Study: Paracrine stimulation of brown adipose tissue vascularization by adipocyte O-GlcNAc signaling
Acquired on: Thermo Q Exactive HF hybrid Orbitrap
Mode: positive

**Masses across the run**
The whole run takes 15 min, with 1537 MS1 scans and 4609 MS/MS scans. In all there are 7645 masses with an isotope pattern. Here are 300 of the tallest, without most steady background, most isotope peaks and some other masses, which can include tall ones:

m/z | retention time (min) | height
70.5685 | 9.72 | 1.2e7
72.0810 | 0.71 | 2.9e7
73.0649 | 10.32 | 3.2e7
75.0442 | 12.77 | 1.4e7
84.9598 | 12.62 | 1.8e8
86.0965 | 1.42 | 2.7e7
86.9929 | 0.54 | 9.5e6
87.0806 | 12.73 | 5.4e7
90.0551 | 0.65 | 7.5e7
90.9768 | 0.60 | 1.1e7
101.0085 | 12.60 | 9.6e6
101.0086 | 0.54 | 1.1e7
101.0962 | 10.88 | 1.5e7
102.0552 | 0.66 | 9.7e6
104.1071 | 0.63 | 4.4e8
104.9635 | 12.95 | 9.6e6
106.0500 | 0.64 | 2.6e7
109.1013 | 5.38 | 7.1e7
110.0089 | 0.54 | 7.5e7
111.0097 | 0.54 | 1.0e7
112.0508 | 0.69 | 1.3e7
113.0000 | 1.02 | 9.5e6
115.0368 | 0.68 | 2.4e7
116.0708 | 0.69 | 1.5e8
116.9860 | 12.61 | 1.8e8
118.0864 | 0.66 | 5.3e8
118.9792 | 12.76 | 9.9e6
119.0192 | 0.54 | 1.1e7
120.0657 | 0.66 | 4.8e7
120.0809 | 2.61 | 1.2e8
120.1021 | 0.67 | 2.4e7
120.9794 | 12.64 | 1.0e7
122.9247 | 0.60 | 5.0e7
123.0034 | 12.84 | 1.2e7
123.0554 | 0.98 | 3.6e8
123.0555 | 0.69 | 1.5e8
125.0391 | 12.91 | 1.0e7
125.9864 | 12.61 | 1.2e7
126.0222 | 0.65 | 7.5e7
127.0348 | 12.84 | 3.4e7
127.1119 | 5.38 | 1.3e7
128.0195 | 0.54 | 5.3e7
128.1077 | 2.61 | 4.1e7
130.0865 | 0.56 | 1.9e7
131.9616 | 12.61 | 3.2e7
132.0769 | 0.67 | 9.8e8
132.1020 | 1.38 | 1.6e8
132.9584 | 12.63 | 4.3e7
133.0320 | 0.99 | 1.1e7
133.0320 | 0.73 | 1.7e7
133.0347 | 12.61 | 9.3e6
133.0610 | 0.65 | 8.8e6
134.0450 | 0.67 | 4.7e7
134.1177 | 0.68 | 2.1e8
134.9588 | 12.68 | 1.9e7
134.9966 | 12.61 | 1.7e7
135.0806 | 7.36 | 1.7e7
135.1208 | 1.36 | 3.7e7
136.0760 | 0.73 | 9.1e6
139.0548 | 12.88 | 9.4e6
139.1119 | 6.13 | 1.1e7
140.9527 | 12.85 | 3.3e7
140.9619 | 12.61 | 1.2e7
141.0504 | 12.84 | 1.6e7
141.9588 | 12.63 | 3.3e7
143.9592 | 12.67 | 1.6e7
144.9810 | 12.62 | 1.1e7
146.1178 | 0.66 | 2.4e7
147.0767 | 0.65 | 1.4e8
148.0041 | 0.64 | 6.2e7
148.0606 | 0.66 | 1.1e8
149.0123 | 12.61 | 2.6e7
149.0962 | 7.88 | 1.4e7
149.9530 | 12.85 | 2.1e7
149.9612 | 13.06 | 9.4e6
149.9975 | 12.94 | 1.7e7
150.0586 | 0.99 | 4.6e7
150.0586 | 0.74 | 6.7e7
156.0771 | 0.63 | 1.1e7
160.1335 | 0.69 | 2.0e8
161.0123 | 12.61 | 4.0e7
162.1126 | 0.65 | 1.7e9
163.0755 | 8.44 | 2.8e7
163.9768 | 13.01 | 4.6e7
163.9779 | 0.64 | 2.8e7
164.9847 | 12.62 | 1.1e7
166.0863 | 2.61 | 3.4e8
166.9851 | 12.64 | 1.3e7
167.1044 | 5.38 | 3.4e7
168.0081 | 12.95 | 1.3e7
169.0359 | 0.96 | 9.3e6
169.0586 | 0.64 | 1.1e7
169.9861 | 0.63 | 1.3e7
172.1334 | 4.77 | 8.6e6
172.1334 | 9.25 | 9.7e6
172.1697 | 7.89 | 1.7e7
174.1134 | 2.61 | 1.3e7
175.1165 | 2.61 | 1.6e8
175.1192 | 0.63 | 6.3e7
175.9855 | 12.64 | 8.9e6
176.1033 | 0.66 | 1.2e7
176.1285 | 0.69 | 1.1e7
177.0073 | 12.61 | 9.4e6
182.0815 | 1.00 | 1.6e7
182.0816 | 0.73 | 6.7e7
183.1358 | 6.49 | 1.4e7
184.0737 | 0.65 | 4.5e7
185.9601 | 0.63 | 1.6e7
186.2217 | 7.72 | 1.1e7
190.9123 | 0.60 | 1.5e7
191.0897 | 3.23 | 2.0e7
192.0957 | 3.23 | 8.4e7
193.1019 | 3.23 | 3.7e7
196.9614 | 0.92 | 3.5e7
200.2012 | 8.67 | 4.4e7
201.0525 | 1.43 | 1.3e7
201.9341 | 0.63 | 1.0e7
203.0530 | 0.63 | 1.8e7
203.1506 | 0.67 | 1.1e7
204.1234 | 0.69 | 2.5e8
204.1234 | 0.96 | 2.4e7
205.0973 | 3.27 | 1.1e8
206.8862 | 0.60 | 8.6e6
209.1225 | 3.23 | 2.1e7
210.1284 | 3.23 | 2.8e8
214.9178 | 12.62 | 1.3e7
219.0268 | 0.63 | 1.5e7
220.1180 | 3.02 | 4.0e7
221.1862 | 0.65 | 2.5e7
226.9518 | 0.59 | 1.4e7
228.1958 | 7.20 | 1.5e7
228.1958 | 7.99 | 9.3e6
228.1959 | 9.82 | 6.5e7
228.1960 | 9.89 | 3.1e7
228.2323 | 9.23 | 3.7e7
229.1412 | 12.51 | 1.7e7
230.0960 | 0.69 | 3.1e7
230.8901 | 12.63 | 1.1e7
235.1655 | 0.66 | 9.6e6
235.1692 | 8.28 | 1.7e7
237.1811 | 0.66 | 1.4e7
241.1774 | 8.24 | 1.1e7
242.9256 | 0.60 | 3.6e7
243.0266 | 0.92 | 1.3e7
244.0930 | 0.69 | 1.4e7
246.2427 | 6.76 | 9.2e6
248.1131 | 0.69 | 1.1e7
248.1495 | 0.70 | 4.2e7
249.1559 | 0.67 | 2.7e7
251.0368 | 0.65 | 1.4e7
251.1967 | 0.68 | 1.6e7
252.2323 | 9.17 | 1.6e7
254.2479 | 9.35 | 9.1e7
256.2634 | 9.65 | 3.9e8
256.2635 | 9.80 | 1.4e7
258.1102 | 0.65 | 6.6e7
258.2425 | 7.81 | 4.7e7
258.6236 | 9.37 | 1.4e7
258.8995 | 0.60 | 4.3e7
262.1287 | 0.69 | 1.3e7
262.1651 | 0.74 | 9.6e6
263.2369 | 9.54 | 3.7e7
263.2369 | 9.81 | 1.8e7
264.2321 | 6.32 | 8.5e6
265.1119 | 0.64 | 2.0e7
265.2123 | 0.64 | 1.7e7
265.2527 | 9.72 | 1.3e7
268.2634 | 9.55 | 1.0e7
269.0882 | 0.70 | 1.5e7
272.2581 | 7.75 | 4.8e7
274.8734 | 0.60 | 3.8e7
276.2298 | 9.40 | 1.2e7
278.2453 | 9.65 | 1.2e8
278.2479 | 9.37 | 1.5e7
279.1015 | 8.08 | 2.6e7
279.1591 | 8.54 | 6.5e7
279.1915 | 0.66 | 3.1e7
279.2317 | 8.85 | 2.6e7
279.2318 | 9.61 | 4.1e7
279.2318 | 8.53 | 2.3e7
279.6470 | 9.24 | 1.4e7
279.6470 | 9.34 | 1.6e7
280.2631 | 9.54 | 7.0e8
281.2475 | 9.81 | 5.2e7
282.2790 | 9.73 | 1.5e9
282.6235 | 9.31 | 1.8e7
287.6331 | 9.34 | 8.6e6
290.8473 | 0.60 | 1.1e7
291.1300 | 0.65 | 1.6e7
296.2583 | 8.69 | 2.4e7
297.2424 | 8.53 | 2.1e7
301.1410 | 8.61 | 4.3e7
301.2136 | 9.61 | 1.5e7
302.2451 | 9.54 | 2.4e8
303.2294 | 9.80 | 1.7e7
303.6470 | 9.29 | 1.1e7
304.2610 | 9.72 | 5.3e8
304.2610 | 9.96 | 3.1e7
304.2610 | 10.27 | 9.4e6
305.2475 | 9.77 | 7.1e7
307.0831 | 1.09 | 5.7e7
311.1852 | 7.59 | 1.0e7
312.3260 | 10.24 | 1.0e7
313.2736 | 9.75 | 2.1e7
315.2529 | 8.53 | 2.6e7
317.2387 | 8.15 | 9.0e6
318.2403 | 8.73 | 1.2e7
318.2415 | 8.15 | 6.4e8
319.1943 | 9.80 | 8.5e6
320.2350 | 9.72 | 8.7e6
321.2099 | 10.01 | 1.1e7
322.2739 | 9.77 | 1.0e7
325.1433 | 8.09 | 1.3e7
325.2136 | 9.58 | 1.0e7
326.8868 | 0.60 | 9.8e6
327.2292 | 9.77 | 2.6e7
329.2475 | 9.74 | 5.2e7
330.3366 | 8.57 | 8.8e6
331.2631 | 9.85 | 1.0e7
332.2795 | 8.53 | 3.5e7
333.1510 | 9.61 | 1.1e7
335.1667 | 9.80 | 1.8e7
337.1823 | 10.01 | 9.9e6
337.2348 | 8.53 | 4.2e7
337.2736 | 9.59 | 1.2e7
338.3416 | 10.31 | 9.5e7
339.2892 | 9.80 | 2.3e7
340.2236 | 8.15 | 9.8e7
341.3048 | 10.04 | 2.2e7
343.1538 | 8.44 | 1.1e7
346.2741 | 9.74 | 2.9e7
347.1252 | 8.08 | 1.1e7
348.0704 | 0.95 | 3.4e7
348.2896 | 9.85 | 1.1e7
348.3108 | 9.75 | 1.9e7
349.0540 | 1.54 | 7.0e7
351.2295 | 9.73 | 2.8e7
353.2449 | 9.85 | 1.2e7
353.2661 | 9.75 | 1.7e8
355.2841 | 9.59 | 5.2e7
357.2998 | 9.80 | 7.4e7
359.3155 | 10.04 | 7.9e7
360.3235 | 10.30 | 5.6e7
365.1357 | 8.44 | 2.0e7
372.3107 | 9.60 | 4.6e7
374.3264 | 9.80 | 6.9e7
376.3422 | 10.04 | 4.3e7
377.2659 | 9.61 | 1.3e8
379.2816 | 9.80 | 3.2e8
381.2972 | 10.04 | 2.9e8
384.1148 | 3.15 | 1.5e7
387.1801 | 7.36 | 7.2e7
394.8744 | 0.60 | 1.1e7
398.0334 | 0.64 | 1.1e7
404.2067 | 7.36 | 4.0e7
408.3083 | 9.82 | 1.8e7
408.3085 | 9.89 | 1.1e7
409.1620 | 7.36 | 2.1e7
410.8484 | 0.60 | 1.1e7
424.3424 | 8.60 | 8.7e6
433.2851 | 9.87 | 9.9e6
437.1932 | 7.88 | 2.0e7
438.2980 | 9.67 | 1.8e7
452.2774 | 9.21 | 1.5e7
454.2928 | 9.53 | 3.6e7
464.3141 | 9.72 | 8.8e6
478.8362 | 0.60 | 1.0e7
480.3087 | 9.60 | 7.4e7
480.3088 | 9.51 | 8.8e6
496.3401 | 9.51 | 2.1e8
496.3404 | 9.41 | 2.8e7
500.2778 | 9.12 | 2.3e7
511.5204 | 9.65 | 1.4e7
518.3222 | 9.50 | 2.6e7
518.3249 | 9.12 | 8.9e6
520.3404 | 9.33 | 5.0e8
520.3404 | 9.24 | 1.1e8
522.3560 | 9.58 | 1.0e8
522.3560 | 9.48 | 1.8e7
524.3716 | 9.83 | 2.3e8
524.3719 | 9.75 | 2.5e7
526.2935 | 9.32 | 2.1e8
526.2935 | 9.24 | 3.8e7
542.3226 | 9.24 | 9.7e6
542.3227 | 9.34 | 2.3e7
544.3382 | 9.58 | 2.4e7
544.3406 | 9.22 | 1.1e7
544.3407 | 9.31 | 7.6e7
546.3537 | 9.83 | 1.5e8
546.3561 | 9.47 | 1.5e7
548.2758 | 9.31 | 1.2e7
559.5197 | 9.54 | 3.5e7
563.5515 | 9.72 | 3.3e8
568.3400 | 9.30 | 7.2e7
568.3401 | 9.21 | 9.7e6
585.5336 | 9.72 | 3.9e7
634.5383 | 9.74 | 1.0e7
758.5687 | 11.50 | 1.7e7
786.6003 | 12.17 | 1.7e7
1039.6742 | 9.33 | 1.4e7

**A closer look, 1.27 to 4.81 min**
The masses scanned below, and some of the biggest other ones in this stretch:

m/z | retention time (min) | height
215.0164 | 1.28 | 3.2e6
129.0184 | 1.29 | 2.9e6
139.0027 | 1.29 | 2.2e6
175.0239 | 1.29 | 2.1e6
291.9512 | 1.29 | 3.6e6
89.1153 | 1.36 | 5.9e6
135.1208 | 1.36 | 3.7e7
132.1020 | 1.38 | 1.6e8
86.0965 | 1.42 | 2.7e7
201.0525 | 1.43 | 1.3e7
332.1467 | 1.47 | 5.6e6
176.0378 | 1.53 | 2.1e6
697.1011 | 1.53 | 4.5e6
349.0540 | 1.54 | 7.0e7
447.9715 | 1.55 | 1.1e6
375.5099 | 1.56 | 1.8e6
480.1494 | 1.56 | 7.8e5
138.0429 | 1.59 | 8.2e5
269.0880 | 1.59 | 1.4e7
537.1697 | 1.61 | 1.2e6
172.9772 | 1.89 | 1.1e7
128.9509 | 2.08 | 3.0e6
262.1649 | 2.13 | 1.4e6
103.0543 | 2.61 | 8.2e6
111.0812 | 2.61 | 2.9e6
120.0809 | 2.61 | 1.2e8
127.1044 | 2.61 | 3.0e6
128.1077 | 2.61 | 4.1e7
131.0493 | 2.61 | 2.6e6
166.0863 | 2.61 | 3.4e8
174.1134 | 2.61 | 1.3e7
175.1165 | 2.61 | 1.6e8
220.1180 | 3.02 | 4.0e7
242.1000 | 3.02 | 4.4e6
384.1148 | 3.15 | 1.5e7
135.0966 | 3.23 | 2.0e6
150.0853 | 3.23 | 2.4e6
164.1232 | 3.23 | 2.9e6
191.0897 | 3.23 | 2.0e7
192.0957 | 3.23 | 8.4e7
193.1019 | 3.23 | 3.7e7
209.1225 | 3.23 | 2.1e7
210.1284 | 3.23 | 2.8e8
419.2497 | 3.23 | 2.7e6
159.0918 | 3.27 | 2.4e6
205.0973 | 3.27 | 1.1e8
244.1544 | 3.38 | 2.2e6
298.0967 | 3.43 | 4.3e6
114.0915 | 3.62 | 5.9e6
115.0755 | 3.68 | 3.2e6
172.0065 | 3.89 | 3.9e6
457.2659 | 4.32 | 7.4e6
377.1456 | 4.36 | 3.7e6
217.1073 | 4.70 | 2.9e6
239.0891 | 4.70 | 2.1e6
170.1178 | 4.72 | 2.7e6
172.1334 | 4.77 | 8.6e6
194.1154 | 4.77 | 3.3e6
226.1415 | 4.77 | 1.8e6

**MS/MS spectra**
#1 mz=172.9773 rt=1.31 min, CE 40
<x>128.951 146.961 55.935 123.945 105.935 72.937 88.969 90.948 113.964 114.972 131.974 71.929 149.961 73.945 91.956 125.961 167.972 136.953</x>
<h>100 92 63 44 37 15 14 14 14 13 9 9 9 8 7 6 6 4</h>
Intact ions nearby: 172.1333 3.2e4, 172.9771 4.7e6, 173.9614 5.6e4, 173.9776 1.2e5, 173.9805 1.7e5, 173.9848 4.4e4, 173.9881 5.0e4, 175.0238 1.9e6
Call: Likely inorganic or metal-containing ion.

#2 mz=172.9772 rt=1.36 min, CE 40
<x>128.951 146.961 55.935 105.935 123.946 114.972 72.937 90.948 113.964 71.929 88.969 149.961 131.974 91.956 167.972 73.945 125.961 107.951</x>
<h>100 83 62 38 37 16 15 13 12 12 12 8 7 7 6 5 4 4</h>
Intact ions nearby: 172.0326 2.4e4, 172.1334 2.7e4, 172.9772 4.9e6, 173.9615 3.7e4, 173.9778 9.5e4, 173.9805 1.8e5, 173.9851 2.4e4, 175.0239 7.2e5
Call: Likely inorganic or metal-containing ion.

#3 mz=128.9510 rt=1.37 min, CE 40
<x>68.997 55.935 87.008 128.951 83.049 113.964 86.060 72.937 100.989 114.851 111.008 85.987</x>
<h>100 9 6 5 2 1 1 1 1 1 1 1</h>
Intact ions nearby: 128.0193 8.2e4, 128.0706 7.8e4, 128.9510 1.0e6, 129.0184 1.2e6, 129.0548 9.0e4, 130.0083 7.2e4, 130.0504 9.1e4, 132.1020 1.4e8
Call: Likely inorganic or metal-containing ion. This scan alone may not settle the call. The spectrum may be mixed.

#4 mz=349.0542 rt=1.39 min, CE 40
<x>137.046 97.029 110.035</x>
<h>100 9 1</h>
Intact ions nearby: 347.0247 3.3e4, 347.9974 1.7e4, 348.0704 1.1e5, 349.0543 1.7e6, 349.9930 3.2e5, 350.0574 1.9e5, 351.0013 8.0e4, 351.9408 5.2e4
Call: Likely Inosine-5'-monophosphate, O=c1nc[nH]c2c1ncn2C1OC(COP(=O)(O)O)C(O)C1O (C10H13N4O8P, [M+H]+). Class: Purine nucleotides.
Possible structures for C10H13N4O8P [M+H]+ (probability): Inosine-5'-monophosphate, O=c1nc[nH]c2c1ncn2C1OC(COP(=O)(O)O)C(O)C1O, p=0.88 | other, p=0.12

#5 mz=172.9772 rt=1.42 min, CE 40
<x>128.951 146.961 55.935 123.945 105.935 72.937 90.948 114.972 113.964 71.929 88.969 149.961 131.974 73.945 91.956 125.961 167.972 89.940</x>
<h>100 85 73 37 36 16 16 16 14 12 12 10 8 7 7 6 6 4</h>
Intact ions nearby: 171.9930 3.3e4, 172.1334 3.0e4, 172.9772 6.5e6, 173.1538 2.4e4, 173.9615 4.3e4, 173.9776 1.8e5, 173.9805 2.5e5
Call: Likely inorganic or metal-containing ion.

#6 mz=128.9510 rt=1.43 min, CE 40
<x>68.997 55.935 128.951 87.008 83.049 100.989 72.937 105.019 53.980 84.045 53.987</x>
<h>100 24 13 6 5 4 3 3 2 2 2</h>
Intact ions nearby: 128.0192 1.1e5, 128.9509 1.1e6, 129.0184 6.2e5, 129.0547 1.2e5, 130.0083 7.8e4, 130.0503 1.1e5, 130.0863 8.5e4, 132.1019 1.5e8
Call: Likely inorganic or metal-containing ion. This scan alone may not settle the call.

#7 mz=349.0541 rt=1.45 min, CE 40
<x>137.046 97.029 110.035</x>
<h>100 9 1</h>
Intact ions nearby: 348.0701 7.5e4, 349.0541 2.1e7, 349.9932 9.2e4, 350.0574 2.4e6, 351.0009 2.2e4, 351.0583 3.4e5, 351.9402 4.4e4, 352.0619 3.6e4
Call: Likely Inosine-5'-monophosphate, O=c1nc[nH]c2c1ncn2C1OC(COP(=O)(O)O)C(O)C1O (C10H13N4O8P, [M+H]+). Class: Purine nucleotides.
Possible structures for C10H13N4O8P [M+H]+ (probability): Inosine-5'-monophosphate, O=c1nc[nH]c2c1ncn2C1OC(COP(=O)(O)O)C(O)C1O, p=0.88 | other, p=0.12

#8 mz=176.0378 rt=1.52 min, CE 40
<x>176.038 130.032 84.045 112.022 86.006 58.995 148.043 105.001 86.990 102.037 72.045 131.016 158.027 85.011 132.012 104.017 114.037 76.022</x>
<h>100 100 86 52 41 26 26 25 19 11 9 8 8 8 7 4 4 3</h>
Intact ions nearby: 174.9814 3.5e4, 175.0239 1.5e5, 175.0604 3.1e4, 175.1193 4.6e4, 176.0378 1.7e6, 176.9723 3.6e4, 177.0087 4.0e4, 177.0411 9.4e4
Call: Composition C6H10NO3S+; not identified further. Class: Carboxylic acids and derivatives.

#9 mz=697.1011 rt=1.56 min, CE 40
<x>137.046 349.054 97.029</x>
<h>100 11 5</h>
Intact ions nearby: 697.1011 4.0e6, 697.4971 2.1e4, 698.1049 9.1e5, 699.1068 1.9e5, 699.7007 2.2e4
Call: Elutes with scan 4, and together they fit one molecule, C10H13N4O8P, as [M+H]+ there and [2M+H]+ here. So this ion is probably C20H27N8O16P2+.

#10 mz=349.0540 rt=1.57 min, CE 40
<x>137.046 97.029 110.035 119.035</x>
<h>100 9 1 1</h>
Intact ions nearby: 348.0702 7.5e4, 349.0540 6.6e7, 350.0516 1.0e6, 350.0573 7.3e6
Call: Likely Inosine-5'-monophosphate, O=c1nc[nH]c2c1ncn2C1OC(COP(=O)(O)O)C(O)C1O (C10H13N4O8P, [M+H]+). Class: Purine nucleotides.
Possible structures for C10H13N4O8P [M+H]+ (probability): Inosine-5'-monophosphate, O=c1nc[nH]c2c1ncn2C1OC(COP(=O)(O)O)C(O)C1O, p=0.88 | other, p=0.12

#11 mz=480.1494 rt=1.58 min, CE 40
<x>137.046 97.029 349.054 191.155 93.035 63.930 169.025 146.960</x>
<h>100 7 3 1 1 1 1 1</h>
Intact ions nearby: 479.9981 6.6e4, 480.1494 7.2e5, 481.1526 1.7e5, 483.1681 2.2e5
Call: Not annotated.

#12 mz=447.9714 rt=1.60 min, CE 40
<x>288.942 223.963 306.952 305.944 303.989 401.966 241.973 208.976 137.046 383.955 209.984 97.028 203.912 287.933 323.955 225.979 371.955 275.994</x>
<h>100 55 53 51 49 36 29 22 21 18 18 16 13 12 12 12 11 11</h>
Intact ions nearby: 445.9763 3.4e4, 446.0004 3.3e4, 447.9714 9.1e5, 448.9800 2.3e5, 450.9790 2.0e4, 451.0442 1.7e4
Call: Likely inorganic or metal-containing ion.

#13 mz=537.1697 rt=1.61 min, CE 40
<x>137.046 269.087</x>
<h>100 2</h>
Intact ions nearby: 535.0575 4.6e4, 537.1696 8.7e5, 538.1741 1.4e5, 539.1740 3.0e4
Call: Composition C20H25N8O10+; not identified further. Class: Purine nucleosides.

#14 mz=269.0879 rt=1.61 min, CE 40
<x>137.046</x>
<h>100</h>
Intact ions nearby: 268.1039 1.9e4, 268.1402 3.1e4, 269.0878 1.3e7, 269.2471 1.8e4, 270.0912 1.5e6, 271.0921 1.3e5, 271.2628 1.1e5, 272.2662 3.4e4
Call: Composition C10H13N4O5+; not identified further. This scan alone may not settle the call.
Possible structures for C10H12N4O5 [M+H]+ (probability): Inosine, O=c1nc[nH]c2c1ncn2C1OC(CO)C(O)C1O, p=0.29 | Allopurinol riboside, OCC1OC(n2ncc3c(O)ncnc32)C(O)C1O, p=0.05 | other, p=0.66

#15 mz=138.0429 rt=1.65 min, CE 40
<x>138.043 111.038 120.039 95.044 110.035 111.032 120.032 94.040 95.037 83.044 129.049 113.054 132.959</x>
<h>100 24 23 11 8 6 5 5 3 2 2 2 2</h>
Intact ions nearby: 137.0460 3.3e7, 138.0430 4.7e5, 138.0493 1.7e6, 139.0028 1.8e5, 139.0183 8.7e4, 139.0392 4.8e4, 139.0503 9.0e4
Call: Unassigned. The spectrum may be mixed.

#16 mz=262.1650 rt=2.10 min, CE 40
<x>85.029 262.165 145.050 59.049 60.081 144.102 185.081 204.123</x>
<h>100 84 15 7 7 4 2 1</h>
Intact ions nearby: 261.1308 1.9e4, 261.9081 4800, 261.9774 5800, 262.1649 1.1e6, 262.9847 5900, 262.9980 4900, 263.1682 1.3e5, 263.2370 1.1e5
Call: Level 3: CAR 5:0;O | C12H23NO5 | [M+H]+. Only the carbons, unsaturation and extra oxygens of the chain are known.

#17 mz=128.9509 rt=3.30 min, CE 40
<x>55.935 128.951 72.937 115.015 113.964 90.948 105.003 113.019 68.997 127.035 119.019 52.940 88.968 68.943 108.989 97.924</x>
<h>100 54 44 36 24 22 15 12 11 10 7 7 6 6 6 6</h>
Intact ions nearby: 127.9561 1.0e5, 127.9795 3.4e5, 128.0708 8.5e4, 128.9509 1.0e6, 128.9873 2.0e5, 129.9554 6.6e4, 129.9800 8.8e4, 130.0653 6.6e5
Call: Likely inorganic or metal-containing ion.

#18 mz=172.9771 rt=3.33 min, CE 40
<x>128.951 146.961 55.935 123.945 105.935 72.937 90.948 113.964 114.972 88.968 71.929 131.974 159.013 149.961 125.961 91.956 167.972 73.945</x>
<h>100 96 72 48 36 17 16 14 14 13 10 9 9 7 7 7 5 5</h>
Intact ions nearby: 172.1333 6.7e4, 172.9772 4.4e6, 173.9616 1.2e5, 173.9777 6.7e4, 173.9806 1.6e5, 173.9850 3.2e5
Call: Likely inorganic or metal-containing ion.

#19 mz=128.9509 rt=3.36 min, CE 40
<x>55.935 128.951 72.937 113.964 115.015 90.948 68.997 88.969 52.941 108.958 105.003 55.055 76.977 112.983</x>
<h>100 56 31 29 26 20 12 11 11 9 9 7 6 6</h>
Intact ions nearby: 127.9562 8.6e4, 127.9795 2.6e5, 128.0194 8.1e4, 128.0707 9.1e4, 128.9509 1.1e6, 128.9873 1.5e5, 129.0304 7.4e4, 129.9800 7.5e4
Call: Likely inorganic or metal-containing ion.

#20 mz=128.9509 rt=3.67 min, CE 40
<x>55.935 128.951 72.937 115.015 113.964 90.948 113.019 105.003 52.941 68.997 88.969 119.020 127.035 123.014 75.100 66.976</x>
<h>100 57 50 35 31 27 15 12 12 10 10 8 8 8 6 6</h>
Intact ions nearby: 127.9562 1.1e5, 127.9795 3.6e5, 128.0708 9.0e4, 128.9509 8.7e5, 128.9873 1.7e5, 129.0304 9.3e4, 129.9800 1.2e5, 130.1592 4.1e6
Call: Likely inorganic or metal-containing ion.

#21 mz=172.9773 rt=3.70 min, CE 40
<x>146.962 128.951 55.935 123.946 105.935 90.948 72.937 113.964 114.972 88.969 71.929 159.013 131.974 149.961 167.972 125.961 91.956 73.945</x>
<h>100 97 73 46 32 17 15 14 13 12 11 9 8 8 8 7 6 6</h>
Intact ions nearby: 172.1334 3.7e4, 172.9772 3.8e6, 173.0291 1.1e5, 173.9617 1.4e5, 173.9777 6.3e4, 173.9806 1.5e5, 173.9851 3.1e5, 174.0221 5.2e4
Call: Likely inorganic or metal-containing ion.

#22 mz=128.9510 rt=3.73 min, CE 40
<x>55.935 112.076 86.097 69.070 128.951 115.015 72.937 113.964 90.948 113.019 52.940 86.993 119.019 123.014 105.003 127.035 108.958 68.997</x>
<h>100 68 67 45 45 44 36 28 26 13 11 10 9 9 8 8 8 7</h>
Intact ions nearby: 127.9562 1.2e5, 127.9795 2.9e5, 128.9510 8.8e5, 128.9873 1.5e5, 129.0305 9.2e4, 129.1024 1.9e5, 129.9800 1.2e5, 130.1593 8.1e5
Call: Likely iron adduct ion: FeC2H3NO2+.

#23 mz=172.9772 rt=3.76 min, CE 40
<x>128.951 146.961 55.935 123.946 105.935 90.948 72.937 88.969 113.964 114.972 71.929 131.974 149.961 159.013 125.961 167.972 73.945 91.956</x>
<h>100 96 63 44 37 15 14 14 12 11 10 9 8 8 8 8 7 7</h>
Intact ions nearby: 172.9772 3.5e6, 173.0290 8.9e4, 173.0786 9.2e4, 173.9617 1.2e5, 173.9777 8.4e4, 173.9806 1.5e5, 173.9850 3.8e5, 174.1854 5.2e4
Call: Likely inorganic or metal-containing ion.

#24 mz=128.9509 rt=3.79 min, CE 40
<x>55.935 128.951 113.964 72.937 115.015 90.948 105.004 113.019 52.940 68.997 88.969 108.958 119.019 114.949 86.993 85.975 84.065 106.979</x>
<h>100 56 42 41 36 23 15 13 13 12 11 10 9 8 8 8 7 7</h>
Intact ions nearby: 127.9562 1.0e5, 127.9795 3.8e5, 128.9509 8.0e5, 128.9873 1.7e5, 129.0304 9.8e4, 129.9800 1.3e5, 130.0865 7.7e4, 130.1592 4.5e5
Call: Likely inorganic or metal-containing ion.

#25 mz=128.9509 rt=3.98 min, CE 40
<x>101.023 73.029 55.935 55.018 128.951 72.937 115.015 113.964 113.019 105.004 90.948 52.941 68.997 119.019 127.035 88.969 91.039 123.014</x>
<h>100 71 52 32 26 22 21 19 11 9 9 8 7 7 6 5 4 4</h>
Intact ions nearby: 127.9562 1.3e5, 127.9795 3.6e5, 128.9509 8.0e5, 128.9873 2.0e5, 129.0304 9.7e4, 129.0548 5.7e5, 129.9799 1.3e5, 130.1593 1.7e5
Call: Likely inorganic or metal-containing ion. This scan alone may not settle the call. The spectrum may be mixed.

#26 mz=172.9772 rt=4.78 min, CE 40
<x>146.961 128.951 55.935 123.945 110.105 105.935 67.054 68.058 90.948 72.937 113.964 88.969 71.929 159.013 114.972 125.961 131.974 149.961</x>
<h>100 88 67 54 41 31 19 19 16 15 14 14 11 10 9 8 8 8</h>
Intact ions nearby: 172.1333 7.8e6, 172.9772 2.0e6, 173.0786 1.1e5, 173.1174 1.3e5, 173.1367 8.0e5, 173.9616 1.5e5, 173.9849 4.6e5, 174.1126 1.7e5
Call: Likely inorganic or metal-containing ion.

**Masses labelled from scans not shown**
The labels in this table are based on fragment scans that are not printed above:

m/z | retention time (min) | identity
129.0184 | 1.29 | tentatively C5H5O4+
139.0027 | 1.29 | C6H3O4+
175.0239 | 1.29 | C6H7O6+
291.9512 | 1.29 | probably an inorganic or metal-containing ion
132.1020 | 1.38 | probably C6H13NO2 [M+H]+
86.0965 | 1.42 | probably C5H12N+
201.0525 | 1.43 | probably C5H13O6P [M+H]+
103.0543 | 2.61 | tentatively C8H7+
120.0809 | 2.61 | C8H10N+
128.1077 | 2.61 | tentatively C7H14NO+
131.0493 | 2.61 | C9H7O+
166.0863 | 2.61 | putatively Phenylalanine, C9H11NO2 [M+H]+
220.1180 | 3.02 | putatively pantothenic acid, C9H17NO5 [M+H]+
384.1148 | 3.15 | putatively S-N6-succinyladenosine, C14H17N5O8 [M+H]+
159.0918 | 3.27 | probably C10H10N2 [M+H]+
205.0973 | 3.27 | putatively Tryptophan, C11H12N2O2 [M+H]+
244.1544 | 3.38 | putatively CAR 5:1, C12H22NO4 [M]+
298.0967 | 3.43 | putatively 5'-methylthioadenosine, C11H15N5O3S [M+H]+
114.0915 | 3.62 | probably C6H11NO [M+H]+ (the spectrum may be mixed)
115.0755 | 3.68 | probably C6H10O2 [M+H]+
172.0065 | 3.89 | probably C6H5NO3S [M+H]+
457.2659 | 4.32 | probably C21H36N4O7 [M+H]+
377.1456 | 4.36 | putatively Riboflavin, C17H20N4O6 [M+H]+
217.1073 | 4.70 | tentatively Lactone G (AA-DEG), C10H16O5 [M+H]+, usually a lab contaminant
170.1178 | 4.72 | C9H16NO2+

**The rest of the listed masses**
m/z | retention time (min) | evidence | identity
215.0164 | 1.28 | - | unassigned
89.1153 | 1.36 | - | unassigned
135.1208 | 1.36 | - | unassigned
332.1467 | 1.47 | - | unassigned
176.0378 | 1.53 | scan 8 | C6H10NO3S+
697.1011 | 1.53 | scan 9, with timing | probably [2M+H]+ of the molecule that gives 349.0540 (likely Inosine-5'-monophosphate)
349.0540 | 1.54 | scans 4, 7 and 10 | likely Inosine-5'-monophosphate, C10H13N4O8P [M+H]+
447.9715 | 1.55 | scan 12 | probably an inorganic or metal-containing ion
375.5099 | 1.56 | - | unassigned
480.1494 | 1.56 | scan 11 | unassigned
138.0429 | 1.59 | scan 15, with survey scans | probably an isotope peak of 137.0459
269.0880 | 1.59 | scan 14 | probably C10H13N4O5+
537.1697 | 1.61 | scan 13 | C20H25N8O10+
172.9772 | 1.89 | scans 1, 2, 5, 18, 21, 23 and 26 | probably an inorganic or metal-containing ion
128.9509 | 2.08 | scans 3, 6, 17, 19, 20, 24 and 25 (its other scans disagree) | probably an inorganic or metal-containing ion
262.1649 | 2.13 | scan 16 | CAR 5:0;O, C12H23NO5 [M+H]+
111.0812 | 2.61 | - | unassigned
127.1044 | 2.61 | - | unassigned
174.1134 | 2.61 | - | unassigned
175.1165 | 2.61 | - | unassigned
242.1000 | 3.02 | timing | probably [M+Na]+ of the molecule that gives 220.1180 (putatively pantothenic acid)
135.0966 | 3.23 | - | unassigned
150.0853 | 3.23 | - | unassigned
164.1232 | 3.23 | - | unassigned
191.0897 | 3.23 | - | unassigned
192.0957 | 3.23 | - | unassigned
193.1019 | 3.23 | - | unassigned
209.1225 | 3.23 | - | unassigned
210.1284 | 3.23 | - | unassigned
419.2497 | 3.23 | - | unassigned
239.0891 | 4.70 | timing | probably [M+Na]+ of the molecule that gives 217.1073 (tentatively Lactone G (AA-DEG)), usually a lab contaminant
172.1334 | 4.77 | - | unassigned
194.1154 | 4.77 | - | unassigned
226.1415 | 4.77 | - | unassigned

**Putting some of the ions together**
- At 1.54 min, 2 masses probably come from one molecule, likely Inosine-5'-monophosphate (C10H13N4O8P): 349.0540 [M+H]+ and 697.1011 [2M+H]+.
- At 3.02 min, 2 masses probably come from one molecule, putatively pantothenic acid (C9H17NO5): 220.1180 [M+H]+ and 242.1000 [M+Na]+.
- At 4.70 min, 2 masses probably come from one molecule, tentatively Lactone G (AA-DEG) (C10H16O5), usually a lab contaminant: 217.1073 [M+H]+ and 239.0891 [M+Na]+.